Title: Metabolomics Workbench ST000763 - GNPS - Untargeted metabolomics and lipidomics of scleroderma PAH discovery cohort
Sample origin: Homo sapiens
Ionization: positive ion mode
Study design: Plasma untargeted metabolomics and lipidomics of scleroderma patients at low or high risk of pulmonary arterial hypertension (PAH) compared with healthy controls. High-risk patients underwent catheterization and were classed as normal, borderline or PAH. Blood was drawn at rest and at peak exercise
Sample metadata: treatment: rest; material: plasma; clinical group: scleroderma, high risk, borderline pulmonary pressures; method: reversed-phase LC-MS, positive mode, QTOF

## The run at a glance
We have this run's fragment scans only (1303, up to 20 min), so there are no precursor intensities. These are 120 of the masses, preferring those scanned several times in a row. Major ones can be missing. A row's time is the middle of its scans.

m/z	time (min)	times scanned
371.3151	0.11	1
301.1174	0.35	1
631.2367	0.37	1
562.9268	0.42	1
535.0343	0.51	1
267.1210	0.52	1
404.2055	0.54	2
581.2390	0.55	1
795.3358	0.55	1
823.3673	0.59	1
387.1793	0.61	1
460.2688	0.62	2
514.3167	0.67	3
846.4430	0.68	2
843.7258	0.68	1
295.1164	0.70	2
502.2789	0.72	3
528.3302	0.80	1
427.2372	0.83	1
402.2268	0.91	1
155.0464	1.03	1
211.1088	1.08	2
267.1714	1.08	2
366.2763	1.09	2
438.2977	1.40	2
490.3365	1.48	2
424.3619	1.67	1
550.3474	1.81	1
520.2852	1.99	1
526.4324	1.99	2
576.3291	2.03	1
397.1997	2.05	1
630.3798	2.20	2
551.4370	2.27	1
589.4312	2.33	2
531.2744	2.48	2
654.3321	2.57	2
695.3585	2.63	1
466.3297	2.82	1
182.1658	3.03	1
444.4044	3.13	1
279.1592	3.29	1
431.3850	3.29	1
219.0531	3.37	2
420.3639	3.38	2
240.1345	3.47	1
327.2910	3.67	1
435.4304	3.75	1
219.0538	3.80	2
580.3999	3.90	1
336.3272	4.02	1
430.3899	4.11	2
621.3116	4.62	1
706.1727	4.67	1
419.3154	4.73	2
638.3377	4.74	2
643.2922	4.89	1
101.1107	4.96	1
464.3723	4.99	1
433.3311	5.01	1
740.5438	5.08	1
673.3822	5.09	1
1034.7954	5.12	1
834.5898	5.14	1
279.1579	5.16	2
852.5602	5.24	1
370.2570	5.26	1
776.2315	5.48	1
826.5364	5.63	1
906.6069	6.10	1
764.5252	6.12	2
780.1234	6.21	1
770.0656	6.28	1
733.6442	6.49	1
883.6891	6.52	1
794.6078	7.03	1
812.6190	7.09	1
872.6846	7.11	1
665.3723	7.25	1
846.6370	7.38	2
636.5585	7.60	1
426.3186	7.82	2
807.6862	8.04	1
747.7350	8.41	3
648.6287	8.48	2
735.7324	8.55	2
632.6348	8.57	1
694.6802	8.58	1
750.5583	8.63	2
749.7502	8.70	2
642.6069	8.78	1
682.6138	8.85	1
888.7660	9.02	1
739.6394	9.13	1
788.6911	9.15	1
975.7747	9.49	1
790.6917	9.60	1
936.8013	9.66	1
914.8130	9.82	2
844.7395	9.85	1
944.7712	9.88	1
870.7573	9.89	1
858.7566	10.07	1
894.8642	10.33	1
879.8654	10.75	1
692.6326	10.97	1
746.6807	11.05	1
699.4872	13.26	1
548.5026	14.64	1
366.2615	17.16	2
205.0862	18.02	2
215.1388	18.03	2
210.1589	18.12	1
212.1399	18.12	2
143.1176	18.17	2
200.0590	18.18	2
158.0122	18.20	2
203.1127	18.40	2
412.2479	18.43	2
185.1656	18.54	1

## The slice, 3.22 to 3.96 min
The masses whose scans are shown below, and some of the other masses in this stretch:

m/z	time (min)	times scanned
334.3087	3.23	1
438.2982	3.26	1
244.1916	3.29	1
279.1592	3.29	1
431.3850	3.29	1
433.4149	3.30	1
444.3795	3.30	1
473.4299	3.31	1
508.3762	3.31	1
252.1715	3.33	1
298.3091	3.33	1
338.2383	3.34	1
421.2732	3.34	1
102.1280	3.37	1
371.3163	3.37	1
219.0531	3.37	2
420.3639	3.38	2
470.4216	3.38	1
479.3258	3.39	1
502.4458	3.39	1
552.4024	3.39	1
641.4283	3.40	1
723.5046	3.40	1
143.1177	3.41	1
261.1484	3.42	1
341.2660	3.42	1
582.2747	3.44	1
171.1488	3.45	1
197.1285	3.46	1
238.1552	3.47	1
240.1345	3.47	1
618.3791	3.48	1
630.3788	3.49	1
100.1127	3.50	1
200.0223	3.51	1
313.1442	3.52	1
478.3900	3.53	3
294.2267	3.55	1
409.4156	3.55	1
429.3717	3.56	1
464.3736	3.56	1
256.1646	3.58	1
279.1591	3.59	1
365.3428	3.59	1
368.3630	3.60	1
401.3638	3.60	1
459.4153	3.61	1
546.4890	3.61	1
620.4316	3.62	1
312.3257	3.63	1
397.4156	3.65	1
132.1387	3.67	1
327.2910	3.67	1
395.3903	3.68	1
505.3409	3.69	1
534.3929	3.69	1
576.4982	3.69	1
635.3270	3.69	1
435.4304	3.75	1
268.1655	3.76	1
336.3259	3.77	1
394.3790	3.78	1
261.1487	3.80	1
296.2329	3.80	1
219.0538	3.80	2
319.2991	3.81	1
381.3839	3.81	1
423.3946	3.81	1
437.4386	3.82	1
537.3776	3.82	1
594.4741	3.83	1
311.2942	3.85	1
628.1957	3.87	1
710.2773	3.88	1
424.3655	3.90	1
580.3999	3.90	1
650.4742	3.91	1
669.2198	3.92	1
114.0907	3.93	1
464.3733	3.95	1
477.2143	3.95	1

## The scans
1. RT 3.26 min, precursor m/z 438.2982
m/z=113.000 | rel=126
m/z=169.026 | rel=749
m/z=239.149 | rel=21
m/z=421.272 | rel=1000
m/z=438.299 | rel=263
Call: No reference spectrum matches. Formula candidates: C21H45NO6P+ 0.83; C26H41NNaO3+ 0.08. Assuming C21H45NO6P+: fragment formulas: 421.272 C21H42O6P+, 169.026 C4H10O5P+, 113.000 CH6O4P+. Precursor loses NH3 to 421.272.

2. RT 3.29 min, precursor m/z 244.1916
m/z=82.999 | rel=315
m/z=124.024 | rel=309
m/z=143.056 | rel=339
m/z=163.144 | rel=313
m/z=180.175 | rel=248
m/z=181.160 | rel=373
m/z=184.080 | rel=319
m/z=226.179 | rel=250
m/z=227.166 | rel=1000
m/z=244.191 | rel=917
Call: Composition C13H26NO3+; not identified further.

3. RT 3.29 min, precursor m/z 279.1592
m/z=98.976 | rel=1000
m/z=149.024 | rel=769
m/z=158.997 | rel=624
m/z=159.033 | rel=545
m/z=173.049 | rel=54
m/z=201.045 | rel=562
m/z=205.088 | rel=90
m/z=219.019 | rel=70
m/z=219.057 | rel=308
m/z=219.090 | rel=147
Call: Likely calcium adduct ion: CaC10H27N2O4+. Confidence 0.73.

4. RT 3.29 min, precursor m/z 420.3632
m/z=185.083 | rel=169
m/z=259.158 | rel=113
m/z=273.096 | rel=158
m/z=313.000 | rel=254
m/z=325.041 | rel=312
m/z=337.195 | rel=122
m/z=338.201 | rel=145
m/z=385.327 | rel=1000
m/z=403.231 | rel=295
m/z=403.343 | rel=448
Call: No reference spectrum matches. Formula: undetermined. Precursor loses H2O + NH3 to 385.327.

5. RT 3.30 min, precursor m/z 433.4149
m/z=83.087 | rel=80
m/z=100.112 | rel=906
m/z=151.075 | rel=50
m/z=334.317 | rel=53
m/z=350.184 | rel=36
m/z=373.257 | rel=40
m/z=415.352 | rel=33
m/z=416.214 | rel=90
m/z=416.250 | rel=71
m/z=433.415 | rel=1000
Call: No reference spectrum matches. Formula candidates: C28H53N2O+ 0.08. Fragments with one fitting formula: 100.112 C6H14N+.

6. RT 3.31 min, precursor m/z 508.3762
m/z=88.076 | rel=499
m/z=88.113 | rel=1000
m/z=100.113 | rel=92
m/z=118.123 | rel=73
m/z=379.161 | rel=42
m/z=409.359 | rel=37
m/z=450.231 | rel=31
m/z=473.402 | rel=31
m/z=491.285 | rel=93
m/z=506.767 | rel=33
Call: Best ion formula, uncertain: C28H55KNO4+. Another ion of the same compound would help confirm this. Confidence 0.78.
Peaks: 118.123 = C6H16NO+ | 100.113 = C6H14N+ | 88.113 = C5H14N+ | 88.076 = C4H10NO+

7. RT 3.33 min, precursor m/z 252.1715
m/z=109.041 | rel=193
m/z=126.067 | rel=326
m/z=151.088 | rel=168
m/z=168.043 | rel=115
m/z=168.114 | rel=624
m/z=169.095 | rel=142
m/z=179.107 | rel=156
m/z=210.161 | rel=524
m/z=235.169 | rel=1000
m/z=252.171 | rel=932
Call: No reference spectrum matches. Formula candidates: C13H22N3O2+ 0.11. Precursor loses C2H2O to 210.161.

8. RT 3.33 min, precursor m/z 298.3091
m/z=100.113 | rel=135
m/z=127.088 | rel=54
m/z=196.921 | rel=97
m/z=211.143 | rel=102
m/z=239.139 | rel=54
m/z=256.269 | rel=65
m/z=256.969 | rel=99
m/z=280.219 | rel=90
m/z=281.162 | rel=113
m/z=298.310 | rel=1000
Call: Best ion formula, uncertain: C19H40NO+. A better scan would help confirm this.

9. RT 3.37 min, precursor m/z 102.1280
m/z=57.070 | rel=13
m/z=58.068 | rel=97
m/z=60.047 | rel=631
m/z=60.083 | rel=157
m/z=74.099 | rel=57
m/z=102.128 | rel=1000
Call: Best ion formula, uncertain: C6H16N+.

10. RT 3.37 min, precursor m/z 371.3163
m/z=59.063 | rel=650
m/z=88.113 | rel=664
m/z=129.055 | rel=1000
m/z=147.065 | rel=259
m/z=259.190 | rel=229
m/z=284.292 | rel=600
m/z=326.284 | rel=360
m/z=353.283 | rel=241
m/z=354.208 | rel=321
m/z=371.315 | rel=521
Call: Likely Di(2-ethylhexyl) adipate, CCCCC(CC)COC(=O)CCCCC(=O)OCC(CC)CCCC or a close isomer (C22H42O4, [M+H]+).

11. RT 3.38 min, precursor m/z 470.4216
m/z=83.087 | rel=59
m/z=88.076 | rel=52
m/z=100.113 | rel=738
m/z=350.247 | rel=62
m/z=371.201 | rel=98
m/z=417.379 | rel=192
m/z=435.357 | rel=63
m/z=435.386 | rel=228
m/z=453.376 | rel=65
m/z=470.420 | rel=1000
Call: Composition C28H56NO4+; not identified further. Confidence 0.97. Class: Fatty Acyls. A better scan would help confirm this.
Peaks: 470.420 = C28H56NO4+ precursor | 435.386 = C28H51O3+ (loss of H2O + NH3)

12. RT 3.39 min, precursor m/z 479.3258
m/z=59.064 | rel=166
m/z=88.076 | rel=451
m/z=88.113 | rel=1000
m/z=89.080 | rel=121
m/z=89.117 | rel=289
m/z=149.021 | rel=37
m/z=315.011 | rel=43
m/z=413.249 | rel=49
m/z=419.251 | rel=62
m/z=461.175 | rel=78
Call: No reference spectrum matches. Formula: undetermined. Fragments with one fitting formula: 88.113 C5H14N+, 88.076 C4H10NO+.

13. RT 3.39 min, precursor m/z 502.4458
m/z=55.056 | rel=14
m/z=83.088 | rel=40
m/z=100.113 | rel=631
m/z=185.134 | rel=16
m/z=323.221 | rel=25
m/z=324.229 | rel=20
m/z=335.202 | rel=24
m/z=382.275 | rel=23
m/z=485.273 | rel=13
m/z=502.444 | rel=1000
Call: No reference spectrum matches. Formula candidates: C29H60NO5+ 0.28. Fragments with one fitting formula: 100.113 C6H14N+.

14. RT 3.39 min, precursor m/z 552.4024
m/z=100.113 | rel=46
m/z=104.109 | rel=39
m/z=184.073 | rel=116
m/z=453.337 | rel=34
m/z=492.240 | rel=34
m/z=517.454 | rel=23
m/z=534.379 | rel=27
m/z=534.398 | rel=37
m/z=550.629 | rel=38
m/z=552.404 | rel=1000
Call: A weak lead: LPC 20:0, C28H58NO7P, [M+H]+.

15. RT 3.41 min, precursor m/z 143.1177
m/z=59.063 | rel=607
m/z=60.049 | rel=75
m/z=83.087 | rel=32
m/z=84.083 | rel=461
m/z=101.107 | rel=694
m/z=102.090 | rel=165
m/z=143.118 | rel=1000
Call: Best ion formula, uncertain: C7H15N2O+. Another ion of the same compound would help confirm this.

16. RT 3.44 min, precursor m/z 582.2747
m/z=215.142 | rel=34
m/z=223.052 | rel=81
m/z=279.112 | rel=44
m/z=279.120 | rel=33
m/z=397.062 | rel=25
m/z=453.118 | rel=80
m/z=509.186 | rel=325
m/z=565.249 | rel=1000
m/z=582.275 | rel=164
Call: Best ion formula, uncertain: C29H46NO7P2+. Confidence 0.59.
Peaks: 582.275 = C29H46NO7P2+ precursor | 565.249 = C29H43O7P2+ (loss of NH3) | 509.186 = C25H35O7P2+ (loss of C4H11N) | 279.112 = C8H25O6P2+ | 223.052 = C11H12O3P+

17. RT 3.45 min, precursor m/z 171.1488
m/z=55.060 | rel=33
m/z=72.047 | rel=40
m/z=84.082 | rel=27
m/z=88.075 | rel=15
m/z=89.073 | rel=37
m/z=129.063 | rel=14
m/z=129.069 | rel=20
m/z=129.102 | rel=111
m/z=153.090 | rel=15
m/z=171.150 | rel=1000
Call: C9H19N2O+; most likely C9H18N2O as [M+H]+. No structure assigned.

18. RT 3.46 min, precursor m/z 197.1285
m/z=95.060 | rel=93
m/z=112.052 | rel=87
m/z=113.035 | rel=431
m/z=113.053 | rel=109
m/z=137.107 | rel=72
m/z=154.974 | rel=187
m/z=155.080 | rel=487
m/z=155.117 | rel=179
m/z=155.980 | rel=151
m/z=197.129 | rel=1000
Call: Best ion formula, uncertain: C10H17N2O2+. A better scan would help confirm this.

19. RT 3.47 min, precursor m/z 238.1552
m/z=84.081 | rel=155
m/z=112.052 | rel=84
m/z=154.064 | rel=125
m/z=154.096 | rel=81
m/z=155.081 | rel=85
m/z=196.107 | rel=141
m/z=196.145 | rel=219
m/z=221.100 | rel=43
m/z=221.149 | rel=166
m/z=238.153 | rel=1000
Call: Best ion formula, uncertain: C12H20N3O2+. Another ion of the same compound would help confirm this. Confidence 0.80.
Peaks: 238.153 = C12H20N3O2+ precursor | 196.145 = C10H18N3O+ (loss of C2H2O) | 196.107 = C9H14N3O2+ (loss of C3H6) | 155.081 = C7H11N2O2+ (loss of C5H9N) | 84.081 = C5H10N+ (loss of C7H10N2O2)

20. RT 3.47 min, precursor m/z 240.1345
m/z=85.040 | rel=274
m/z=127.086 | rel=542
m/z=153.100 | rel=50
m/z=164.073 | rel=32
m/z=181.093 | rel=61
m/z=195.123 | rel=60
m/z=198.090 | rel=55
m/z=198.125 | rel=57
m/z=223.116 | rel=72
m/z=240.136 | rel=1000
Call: C11H18N3O3+; most likely C11H17N3O3 as [M+H]+. No structure assigned. A better scan would help confirm this. Confidence 0.74.
Peaks: 240.136 = C11H18N3O3+ precursor | 127.086 = C6H11N2O+ (loss of C5H7NO2) | 85.040 = C3H5N2O+ (loss of C8H13NO2)

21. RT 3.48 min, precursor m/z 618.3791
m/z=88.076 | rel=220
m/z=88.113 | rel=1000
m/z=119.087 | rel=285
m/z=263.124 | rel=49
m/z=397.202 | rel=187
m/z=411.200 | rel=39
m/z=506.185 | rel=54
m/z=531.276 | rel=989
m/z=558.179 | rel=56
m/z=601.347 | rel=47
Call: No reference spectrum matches. Formula: undetermined. Fragments with one fitting formula: 88.113 C5H14N+, 88.076 C4H10NO+.

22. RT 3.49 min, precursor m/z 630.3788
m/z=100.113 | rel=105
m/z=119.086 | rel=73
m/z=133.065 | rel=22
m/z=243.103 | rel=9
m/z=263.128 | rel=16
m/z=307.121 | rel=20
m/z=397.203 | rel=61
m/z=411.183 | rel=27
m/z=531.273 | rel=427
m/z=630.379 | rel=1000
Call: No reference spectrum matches. Formula candidates: C39H52NO6+ 0.24; C32H57NO9P+ 0.21. Fragments with one fitting formula: 119.086 C9H11+, 100.113 C6H14N+.

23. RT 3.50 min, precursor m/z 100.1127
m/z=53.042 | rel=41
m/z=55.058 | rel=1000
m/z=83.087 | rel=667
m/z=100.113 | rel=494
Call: Composition C6H14N+; not identified further.

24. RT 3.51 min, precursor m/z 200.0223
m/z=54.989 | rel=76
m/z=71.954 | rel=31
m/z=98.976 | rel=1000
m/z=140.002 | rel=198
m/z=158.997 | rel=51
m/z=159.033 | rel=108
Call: Likely calcium adduct ion: CaC6H10NO4+. Confidence 0.80.

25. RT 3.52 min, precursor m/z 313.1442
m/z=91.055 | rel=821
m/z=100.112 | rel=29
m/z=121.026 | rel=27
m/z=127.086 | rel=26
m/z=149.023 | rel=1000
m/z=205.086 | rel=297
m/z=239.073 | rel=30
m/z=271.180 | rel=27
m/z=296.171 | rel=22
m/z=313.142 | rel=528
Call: Likely Benzyl butyl phthalate, CCCCOC(=O)c1ccccc1C(=O)OCc1ccccc1 or a close isomer (C19H20O4, [M+H]+). Confidence 0.81. Class: Benzene and substituted derivatives.
Peaks: 313.142 = C19H21O4+ precursor | 205.086 = C12H13O3+ (loss of C7H8O) | 149.023 = C8H5O3+ (loss of C11H16O) | 91.055 = C7H7+
Ranked candidates for C19H20O4 [M+H]+: 0.45 Benzyl butyl phthalate, CCCCOC(=O)c1ccccc1C(=O)OCc1ccccc1 | 0.55 something else

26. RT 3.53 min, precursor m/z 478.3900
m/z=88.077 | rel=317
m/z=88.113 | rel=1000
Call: Best ion formula, uncertain: C29H52NO4+. A better scan would help confirm this.

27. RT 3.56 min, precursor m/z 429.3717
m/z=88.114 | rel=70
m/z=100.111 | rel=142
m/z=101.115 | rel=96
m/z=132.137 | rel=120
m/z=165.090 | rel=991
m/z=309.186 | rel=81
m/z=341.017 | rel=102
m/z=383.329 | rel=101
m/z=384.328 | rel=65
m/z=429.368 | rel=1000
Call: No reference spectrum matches. Formula: undetermined. Precursor loses C2H6O to 383.329. Fragments with one fitting formula: 100.111 C6H14N+.

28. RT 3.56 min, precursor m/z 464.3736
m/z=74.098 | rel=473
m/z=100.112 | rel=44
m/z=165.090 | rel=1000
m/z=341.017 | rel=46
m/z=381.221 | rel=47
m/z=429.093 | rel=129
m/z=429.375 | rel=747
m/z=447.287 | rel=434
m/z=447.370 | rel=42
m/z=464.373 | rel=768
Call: Best ion formula, uncertain: C28H50NO4+. A better scan would help confirm this.

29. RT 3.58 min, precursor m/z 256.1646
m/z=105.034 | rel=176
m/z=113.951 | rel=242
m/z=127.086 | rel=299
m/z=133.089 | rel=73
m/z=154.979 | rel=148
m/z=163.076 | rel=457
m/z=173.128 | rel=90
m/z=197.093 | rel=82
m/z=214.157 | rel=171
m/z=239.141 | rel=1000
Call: Best ion formula, uncertain: C12H22N3O3+.

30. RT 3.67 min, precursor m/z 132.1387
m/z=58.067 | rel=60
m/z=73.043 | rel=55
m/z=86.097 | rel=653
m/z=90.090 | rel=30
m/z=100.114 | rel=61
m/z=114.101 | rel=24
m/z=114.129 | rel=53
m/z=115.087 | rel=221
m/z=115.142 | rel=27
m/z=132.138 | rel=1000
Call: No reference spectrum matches. Formula: undetermined. Precursor loses C2H6O to 86.097. Fragments with one fitting formula: 114.129 C7H16N+, 86.097 C5H12N+. Often a marker: 86.097 (leucine or isoleucine immonium); isomers are possible.

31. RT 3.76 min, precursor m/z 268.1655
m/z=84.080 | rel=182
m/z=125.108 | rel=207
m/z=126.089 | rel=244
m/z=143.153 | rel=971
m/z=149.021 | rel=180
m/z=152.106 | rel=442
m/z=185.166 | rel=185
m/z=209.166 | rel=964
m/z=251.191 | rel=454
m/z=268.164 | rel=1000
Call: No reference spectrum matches. Formula: undetermined. Fragments with one fitting formula: 143.153 C8H19N2+, 125.108 C7H13N2+.

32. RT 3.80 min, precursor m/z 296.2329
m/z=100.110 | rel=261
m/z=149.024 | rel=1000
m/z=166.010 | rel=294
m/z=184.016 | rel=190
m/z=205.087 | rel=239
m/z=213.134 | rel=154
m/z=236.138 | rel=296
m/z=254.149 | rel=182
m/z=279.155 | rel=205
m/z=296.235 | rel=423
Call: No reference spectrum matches. Formula: undetermined.

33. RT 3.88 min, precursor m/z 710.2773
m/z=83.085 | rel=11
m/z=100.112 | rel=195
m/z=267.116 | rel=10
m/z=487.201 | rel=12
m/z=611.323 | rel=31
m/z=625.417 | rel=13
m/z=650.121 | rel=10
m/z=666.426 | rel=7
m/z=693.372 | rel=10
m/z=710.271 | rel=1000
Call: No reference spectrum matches. Formula: undetermined. Fragments with one fitting formula: 100.112 C6H14N+, 83.085 C6H11+.

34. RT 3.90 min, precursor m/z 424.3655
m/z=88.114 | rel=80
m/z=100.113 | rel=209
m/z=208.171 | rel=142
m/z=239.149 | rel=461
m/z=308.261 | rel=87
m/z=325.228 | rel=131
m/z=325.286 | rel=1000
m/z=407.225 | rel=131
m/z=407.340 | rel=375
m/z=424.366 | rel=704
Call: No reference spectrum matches. Formula: undetermined. Precursor loses NH3 to 407.340. Fragments with one fitting formula: 100.113 C6H14N+.

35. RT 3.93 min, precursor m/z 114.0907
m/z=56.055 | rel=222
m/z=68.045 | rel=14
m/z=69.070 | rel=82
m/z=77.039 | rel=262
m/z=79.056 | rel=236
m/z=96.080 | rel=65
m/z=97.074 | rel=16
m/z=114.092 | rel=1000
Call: Composition C6H12NO+; not identified further.

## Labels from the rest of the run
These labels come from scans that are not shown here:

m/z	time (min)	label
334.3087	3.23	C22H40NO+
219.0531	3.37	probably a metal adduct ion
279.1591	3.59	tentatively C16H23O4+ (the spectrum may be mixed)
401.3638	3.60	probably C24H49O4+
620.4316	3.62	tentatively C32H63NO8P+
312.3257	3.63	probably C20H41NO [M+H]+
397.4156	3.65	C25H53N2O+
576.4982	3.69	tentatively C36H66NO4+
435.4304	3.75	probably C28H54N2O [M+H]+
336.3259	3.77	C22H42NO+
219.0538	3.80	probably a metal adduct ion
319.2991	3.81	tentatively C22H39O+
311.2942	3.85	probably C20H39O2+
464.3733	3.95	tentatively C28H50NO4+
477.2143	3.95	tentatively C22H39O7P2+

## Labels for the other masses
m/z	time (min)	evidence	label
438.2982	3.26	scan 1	no label
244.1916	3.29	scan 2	probably C13H26NO3+
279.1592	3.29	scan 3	probably a calcium adduct ion
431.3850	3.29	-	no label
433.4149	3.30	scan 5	no label
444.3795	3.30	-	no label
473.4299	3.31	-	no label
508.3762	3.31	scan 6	tentatively C28H55KNO4+
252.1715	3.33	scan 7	no label
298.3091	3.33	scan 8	tentatively C19H40NO+
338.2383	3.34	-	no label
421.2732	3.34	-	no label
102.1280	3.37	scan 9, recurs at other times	tentatively C6H16N+ (perhaps background, or a peak's tail)
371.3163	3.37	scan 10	likely Di(2-ethylhexyl) adipate or an isomer, C22H42O4 [M+H]+, usually a lab contaminant
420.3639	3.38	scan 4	no label
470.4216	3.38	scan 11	probably C28H56NO4+
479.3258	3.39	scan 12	no label
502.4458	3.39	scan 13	no label
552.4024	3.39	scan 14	tentatively LPC 20:0, C28H58NO7P [M+H]+
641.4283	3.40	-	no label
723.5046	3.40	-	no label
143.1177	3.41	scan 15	tentatively C7H15N2O+
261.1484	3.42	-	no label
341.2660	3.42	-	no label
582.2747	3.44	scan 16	tentatively C29H46NO7P2+
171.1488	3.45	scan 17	probably C9H18N2O [M+H]+
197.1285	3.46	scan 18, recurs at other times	tentatively C10H17N2O2+ (perhaps background, or a peak's tail)
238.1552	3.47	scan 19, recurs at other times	tentatively C12H20N3O2+ (perhaps background, or a peak's tail)
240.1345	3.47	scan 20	probably C11H17N3O3 [M+H]+
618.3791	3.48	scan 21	no label
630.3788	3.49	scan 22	no label
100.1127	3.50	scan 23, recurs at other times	probably C6H14N+ (perhaps background, or a peak's tail)
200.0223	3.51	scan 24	probably a calcium adduct ion
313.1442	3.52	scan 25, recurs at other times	likely Benzyl butyl phthalate or an isomer, C19H20O4 [M+H]+, usually a lab contaminant (perhaps background, or a peak's tail)
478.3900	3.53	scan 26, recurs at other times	tentatively C29H52NO4+ (perhaps background, or a peak's tail)
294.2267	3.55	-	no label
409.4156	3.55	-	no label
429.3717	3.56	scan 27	no label
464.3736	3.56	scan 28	tentatively C28H50NO4+
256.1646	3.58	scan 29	tentatively C12H22N3O3+
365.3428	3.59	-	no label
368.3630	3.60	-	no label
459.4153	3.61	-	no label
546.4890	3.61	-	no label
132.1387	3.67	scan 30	no label
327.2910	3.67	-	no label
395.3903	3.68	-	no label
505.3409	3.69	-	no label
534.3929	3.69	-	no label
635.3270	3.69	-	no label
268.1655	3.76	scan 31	no label
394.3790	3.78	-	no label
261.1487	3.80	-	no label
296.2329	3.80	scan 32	no label
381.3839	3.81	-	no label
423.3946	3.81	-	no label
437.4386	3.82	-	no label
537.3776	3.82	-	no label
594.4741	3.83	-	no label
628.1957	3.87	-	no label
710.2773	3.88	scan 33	no label
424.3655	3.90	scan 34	no label
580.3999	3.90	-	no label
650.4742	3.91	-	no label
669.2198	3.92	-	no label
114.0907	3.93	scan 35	probably C6H12NO+